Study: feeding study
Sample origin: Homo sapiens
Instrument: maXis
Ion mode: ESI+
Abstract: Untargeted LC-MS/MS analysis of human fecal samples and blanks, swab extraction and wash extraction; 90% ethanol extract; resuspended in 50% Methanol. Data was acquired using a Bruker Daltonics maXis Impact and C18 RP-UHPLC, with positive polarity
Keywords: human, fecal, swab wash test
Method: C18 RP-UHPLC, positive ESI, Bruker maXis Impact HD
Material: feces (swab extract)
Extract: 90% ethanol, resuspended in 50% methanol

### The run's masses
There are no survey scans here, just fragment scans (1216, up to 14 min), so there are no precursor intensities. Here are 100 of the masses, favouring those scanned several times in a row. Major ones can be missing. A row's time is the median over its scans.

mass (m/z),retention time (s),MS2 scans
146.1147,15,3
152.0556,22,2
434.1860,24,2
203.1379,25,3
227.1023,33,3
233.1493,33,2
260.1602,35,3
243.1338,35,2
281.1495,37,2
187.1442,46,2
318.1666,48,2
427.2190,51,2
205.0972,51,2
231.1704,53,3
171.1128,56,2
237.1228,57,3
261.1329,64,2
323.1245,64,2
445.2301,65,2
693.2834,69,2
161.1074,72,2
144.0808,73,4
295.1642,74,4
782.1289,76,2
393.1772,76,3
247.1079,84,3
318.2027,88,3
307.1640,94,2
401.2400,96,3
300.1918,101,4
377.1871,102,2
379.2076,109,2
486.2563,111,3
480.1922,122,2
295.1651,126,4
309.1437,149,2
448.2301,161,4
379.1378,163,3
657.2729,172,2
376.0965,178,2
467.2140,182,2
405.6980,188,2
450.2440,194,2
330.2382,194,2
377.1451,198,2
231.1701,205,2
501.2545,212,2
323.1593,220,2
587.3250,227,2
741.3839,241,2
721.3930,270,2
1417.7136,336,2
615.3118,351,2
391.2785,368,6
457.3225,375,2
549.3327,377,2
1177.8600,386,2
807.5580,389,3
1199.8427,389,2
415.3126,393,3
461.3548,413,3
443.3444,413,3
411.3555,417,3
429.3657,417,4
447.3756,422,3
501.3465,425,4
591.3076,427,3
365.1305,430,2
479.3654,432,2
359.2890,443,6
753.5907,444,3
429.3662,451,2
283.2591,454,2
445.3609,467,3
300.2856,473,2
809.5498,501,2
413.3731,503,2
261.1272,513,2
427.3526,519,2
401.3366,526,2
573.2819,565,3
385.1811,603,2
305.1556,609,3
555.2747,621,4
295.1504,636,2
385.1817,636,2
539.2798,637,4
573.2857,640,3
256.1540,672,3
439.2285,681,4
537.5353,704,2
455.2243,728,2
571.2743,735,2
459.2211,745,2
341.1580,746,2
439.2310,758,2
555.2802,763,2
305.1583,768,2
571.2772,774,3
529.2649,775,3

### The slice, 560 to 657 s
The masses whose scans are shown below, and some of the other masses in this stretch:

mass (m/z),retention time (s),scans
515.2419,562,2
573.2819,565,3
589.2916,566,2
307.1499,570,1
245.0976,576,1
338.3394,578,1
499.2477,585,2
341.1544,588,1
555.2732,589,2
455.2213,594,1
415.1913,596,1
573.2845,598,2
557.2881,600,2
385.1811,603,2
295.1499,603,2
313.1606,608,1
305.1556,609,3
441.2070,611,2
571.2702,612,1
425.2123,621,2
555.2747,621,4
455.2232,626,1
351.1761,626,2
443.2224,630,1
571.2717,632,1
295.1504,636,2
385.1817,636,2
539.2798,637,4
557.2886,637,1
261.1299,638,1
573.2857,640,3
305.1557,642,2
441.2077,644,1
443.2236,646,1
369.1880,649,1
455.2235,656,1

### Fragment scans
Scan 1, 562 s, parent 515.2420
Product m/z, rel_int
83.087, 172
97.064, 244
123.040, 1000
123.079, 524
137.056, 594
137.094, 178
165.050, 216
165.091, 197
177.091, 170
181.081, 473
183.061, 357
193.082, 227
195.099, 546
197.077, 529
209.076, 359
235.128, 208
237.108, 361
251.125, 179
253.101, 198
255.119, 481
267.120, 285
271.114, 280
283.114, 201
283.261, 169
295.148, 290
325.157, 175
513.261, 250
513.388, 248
Best ion formula, uncertain: C21H35N6O9+. This spectrum alone may not be enough to confirm it. Confidence 0.58.
Peaks:
- 325.157 C19H21N2O3+
- 235.128 C9H19N2O5+
- 181.081 C5H13N2O5+
- 177.091 C11H13O2+
- 165.091 C10H13O2+
- 165.050 C4H9N2O5+
- 97.064 C6H9O+
- 83.087 C6H11+

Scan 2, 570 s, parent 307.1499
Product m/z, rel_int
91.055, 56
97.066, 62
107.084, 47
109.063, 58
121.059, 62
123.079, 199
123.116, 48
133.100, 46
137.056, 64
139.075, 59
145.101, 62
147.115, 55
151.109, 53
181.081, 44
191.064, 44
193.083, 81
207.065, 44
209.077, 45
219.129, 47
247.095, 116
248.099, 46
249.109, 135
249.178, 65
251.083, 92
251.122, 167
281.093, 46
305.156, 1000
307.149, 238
Fragments with one fitting formula: 97.066 C6H9O+, 91.055 C7H7+. No formula scored well. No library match.

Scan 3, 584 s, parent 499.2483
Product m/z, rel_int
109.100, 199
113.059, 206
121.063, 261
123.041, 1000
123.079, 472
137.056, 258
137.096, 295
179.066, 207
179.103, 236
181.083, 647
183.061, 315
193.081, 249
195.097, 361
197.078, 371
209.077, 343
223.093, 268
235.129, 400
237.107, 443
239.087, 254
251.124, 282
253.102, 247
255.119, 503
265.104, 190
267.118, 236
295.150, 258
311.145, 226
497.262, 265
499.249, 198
Best ion formula, uncertain: C23H40NaO10+. Confidence 0.56.
Peaks:
- 499.249 C23H40NaO10+ (precursor)
- 311.145 C14H24NaO6+
- 295.150 C14H24NaO5+
- 265.104 C12H18NaO5+
- 255.119 C11H20NaO5+
- 253.102 C20H13+
- 251.124 C12H20NaO4+
- 235.129 C12H20NaO3+
- 223.093 C10H16NaO4+
- 209.077 C9H14NaO4+
- 197.078 C8H14NaO4+
- 183.061 C7H12NaO4+
- 181.083 C8H14NaO3+
- 179.103 C9H16NaO2+
- 179.066 C8H12NaO3+
- 137.096 C9H13O+
- 137.056 C6H10NaO2+
- 123.041 C5H8NaO2+
- 121.063 C6H10NaO+
- 113.059 C6H9O2+
- 109.100 C8H13+

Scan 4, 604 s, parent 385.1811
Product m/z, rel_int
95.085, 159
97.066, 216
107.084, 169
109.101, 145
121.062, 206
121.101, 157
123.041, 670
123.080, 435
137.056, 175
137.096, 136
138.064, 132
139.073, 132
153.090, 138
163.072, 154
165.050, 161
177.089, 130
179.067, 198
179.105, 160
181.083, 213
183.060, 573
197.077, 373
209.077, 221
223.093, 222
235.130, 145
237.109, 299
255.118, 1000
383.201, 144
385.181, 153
Fragments with one fitting formula: 121.101 C9H13+, 109.101 C8H13+, 97.066 C6H9O+, 95.085 C7H11+. No formula scored well. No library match.

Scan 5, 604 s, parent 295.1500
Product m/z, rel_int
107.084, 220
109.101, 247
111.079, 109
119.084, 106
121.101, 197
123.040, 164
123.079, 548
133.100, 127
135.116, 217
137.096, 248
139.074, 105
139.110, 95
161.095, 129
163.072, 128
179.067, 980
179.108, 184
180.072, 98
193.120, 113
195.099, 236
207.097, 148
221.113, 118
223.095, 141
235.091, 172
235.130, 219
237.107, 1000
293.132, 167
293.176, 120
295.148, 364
Best ion formula, uncertain: C14H24NaO5+. A better scan would help confirm this. Confidence 0.58.
Peaks:
- 295.148 C14H24NaO5+ (precursor)
- 235.130 C12H20NaO3+
- 221.113 C11H18NaO3+
- 195.099 C9H16NaO3+
- 193.120 C10H18NaO2+
- 179.108 C11H15O2+
- 179.067 C8H12NaO3+
- 163.072 C8H12NaO2+
- 161.095 C9H14NaO+
- 139.110 C7H16NaO+
- 139.074 C8H11O2+
- 137.096 C9H13O+
- 135.116 C10H15+
- 133.100 C10H13+
- 123.079 C8H11O+
- 121.101 C9H13+
- 111.079 C5H12NaO+
- 109.101 C8H13+

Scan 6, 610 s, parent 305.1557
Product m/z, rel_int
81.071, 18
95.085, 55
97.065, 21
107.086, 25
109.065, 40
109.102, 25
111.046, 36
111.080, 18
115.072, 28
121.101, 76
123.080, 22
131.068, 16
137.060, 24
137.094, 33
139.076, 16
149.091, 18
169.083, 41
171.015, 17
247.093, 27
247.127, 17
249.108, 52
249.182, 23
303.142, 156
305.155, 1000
Fragments with one fitting formula: 149.091 C5H13N2O3+, 109.102 C8H13+, 107.086 C8H11+. No formula scored well. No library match.

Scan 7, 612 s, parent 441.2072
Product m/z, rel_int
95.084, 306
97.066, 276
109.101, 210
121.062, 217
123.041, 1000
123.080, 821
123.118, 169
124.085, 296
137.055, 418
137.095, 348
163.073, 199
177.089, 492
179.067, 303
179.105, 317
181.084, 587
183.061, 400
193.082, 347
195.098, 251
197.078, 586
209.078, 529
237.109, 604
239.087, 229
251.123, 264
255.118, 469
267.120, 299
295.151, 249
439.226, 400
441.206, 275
Best ion formula, uncertain: C20H34NaO9+. A better scan would help confirm this. Confidence 0.66.
Peaks:
- 441.206 C20H34NaO9+ (precursor)
- 295.151 C14H24NaO5+
- 267.120 C12H20NaO5+
- 255.118 C11H20NaO5+
- 251.123 C12H20NaO4+
- 237.109 C11H18NaO4+
- 209.078 C9H14NaO4+
- 197.078 C8H14NaO4+
- 195.098 C9H16NaO3+
- 193.082 C9H14NaO3+
- 181.084 C8H14NaO3+
- 179.105 C9H16NaO2+
- 179.067 C8H12NaO3+
- 163.073 C8H12NaO2+
- 137.095 C9H13O+
- 123.080 C8H11O+
- 123.041 C5H8NaO2+
- 121.062 C6H10NaO+
- 109.101 C8H13+
- 97.066 C6H9O+

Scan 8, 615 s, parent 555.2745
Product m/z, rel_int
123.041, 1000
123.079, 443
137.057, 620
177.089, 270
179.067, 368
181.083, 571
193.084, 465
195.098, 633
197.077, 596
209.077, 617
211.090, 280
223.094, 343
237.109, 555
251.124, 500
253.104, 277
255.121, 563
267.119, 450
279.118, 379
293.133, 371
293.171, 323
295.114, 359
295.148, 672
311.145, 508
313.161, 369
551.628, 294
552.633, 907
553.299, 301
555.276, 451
No formula scored well. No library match.

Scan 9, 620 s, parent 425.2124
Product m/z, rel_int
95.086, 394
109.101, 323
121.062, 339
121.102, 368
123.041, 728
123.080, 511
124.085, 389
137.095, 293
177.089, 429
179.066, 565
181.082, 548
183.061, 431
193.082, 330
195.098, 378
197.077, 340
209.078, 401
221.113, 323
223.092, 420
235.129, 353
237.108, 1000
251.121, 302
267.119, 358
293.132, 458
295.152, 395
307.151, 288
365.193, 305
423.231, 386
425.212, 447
Ion C20H34NaO8+, likely [M+Na]+ of C20H34O8; structure open. A better scan would help confirm this. Confidence 0.76.
Peaks:
- 425.212 C20H34NaO8+ (precursor)
- 365.193 C18H30NaO6+
- 307.151 C15H24NaO5+
- 267.119 C12H20NaO5+
- 237.108 C11H18NaO4+
- 235.129 C12H20NaO3+
- 223.092 C10H16NaO4+
- 221.113 C11H18NaO3+
- 209.078 C9H14NaO4+
- 197.077 C8H14NaO4+
- 195.098 C9H16NaO3+
- 181.082 C8H14NaO3+
- 177.089 C9H14NaO2+
- 137.095 C9H13O+
- 123.080 C8H11O+
- 123.041 C5H8NaO2+
- 121.102 C9H13+
- 121.062 C6H10NaO+
- 109.101 C8H13+
- 95.086 C7H11+

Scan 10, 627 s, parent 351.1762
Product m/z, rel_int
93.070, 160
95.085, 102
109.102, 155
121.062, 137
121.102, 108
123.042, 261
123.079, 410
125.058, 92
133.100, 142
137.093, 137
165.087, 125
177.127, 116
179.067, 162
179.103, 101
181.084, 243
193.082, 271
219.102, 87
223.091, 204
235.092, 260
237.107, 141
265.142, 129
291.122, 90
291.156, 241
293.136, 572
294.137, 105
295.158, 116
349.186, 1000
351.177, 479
Ion C17H28NaO6+, likely [M+Na]+ of C17H28O6; structure open. A better scan would help confirm this. Confidence 0.72.
Peaks:
- 351.177 C17H28NaO6+ (precursor)
- 291.156 C15H24NaO4+
- 291.122 C14H20NaO5+
- 235.092 C11H16NaO4+
- 193.082 C9H14NaO3+
- 181.084 C8H14NaO3+
- 179.103 C9H16NaO2+
- 179.067 C8H12NaO3+
- 177.127 C12H17O+
- 165.087 C8H14NaO2+
- 137.093 C7H14NaO+
- 133.100 C10H13+
- 125.058 C5H10NaO2+
- 123.079 C8H11O+
- 123.042 C5H8NaO2+
- 121.102 C9H13+
- 121.062 C6H10NaO+
- 109.102 C8H13+
- 95.085 C7H11+
- 93.070 C7H9+

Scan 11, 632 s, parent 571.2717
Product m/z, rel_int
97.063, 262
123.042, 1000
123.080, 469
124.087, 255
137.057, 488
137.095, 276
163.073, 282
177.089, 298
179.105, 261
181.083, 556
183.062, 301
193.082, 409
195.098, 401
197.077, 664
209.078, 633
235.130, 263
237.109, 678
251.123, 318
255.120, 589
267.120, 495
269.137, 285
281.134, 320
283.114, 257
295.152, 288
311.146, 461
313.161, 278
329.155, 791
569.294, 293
Formula candidates: C26H44NaO12+ 0.13. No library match.

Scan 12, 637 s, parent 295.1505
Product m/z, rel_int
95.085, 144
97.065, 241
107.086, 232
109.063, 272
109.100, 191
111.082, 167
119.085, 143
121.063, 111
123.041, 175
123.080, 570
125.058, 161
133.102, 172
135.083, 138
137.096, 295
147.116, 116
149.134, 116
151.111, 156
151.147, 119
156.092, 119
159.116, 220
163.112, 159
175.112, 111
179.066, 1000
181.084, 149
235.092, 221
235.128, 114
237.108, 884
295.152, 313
Best ion formula, uncertain: C14H24NaO5+. A better scan would help confirm this. Confidence 0.71.
Peaks:
- 295.152 C14H24NaO5+ (precursor)
- 237.108 C11H18NaO4+
- 235.092 C11H16NaO4+
- 181.084 C8H14NaO3+
- 175.112 C12H15O+
- 163.112 C11H15O+
- 159.116 C12H15+
- 151.111 C10H15O+
- 147.116 C11H15+
- 137.096 C9H13O+
- 125.058 C5H10NaO2+
- 123.080 C8H11O+
- 123.041 C5H8NaO2+
- 121.063 C6H10NaO+
- 119.085 C9H11+
- 109.063 C5H10NaO+
- 107.086 C8H11+
- 97.065 C6H9O+
- 95.085 C7H11+

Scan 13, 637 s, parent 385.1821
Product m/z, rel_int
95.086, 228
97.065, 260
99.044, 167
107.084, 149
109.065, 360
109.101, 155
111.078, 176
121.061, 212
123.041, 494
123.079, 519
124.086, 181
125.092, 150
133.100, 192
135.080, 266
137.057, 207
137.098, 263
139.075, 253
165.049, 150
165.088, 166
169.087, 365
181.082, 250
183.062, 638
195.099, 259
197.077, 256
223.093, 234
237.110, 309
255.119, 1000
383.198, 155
Fragments with one fitting formula: 95.086 C7H11+. No formula scored well. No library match.

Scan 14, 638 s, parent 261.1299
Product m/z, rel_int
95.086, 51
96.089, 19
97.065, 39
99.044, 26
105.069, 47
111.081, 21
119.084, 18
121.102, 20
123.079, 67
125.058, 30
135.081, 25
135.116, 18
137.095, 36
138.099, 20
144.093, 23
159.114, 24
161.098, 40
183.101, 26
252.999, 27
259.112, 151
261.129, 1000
Fragments with one fitting formula: 121.102 C9H13+, 95.086 C7H11+. No formula scored well. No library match.

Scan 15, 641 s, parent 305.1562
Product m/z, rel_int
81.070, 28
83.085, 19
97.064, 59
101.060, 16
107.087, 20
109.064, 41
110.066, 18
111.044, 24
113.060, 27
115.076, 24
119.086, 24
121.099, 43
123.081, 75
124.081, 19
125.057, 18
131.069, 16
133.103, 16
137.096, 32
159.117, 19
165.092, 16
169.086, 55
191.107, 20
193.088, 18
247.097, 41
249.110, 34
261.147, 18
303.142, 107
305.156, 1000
Fragments with one fitting formula: 159.117 C12H15+, 123.081 C8H11O+, 119.086 C9H11+, 115.076 C6H11O2+, 107.087 C8H11+, 83.085 C6H11+, 81.070 C6H9+. Formula candidates: C12H26NaO7+ 0.14. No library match.

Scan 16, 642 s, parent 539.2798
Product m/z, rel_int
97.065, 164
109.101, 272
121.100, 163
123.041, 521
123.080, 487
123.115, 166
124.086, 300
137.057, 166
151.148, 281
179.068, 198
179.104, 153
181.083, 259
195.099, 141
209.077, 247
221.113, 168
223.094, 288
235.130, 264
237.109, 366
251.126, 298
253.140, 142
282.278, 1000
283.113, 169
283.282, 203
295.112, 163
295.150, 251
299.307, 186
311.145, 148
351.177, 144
Fragments with one fitting formula: 151.148 C11H19+, 109.101 C8H13+. No formula scored well. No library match.

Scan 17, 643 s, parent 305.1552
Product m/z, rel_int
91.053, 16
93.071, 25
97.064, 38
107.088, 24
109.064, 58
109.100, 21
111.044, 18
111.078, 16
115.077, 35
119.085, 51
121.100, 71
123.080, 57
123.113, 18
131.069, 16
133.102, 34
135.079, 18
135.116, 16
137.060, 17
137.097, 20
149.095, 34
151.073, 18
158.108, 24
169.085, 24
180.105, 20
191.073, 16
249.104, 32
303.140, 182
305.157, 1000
Fragments with one fitting formula: 133.102 C10H13+, 119.085 C9H11+, 93.071 C7H9+. No formula scored well. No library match.

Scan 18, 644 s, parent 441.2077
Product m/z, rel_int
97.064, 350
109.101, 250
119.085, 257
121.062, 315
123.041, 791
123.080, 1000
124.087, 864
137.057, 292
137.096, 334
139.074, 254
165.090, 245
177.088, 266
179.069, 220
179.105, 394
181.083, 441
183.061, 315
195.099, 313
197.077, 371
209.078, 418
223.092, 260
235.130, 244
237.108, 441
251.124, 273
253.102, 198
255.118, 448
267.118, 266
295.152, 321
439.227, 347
Neutral losses: C6H10O4 to 295.152. Fragments with one fitting formula: 119.085 C9H11+, 109.101 C8H13+. No formula scored well. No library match.

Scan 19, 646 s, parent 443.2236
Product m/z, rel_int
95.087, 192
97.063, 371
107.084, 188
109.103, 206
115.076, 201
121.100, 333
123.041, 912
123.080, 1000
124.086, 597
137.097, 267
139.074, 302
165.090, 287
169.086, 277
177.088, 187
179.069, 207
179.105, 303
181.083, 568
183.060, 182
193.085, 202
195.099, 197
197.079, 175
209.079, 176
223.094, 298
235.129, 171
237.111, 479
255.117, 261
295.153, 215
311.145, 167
Best ion formula, uncertain: C20H36NaO9+. A better scan would help confirm this. Confidence 0.51.
Peaks:
- 311.145 C14H24NaO6+
- 295.153 C14H24NaO5+
- 235.129 C12H20NaO3+
- 223.094 C10H16NaO4+
- 209.079 C9H14NaO4+
- 197.079 C8H14NaO4+
- 195.099 C9H16NaO3+
- 193.085 C11H13O3+
- 181.083 C8H14NaO3+
- 179.105 C9H16NaO2+
- 177.088 C9H14NaO2+
- 169.086 C9H13O3+
- 139.074 C8H11O2+
- 137.097 C9H13O+
- 123.080 C8H11O+
- 123.041 C5H8NaO2+
- 115.076 C6H11O2+
- 97.063 C4H10NaO+
- 95.087 C7H11+

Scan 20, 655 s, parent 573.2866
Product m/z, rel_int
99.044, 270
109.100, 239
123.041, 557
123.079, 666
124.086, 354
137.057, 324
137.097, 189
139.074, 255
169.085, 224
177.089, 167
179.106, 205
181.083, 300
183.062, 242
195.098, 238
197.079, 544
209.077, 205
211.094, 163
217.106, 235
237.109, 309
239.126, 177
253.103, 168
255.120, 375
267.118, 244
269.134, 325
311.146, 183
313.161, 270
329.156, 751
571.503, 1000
Fragments with one fitting formula: 137.097 C9H13O+. No formula scored well. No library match.

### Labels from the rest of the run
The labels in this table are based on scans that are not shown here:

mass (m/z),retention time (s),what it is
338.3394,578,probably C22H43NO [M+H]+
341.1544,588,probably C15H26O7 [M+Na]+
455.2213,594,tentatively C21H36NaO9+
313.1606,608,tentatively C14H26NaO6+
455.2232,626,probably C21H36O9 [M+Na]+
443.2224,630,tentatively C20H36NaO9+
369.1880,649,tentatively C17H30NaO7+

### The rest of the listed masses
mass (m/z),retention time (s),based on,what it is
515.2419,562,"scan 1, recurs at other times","tentatively C21H35N6O9+ (perhaps background, or a peak's tail)"
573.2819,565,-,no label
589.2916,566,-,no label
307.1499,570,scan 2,no label
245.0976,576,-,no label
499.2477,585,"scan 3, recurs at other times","tentatively C23H40NaO10+ (perhaps background, or a peak's tail)"
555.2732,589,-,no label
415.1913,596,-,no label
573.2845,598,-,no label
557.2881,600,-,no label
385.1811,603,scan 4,no label
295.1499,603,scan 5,tentatively C14H24NaO5+
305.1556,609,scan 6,no label
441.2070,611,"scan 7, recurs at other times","tentatively C20H34NaO9+ (perhaps background, or a peak's tail)"
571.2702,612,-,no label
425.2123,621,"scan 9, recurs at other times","probably C20H34O8 [M+Na]+ (perhaps background, or a peak's tail)"
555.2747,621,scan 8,no label
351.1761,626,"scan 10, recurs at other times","probably C17H28O6 [M+Na]+ (perhaps background, or a peak's tail)"
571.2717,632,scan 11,no label
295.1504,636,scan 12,tentatively C14H24NaO5+
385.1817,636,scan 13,no label
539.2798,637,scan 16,no label
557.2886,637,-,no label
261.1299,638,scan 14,no label
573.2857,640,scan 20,no label
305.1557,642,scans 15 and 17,no label
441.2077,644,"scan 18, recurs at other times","no label (perhaps background, or a peak's tail)"
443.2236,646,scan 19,tentatively C20H36NaO9+
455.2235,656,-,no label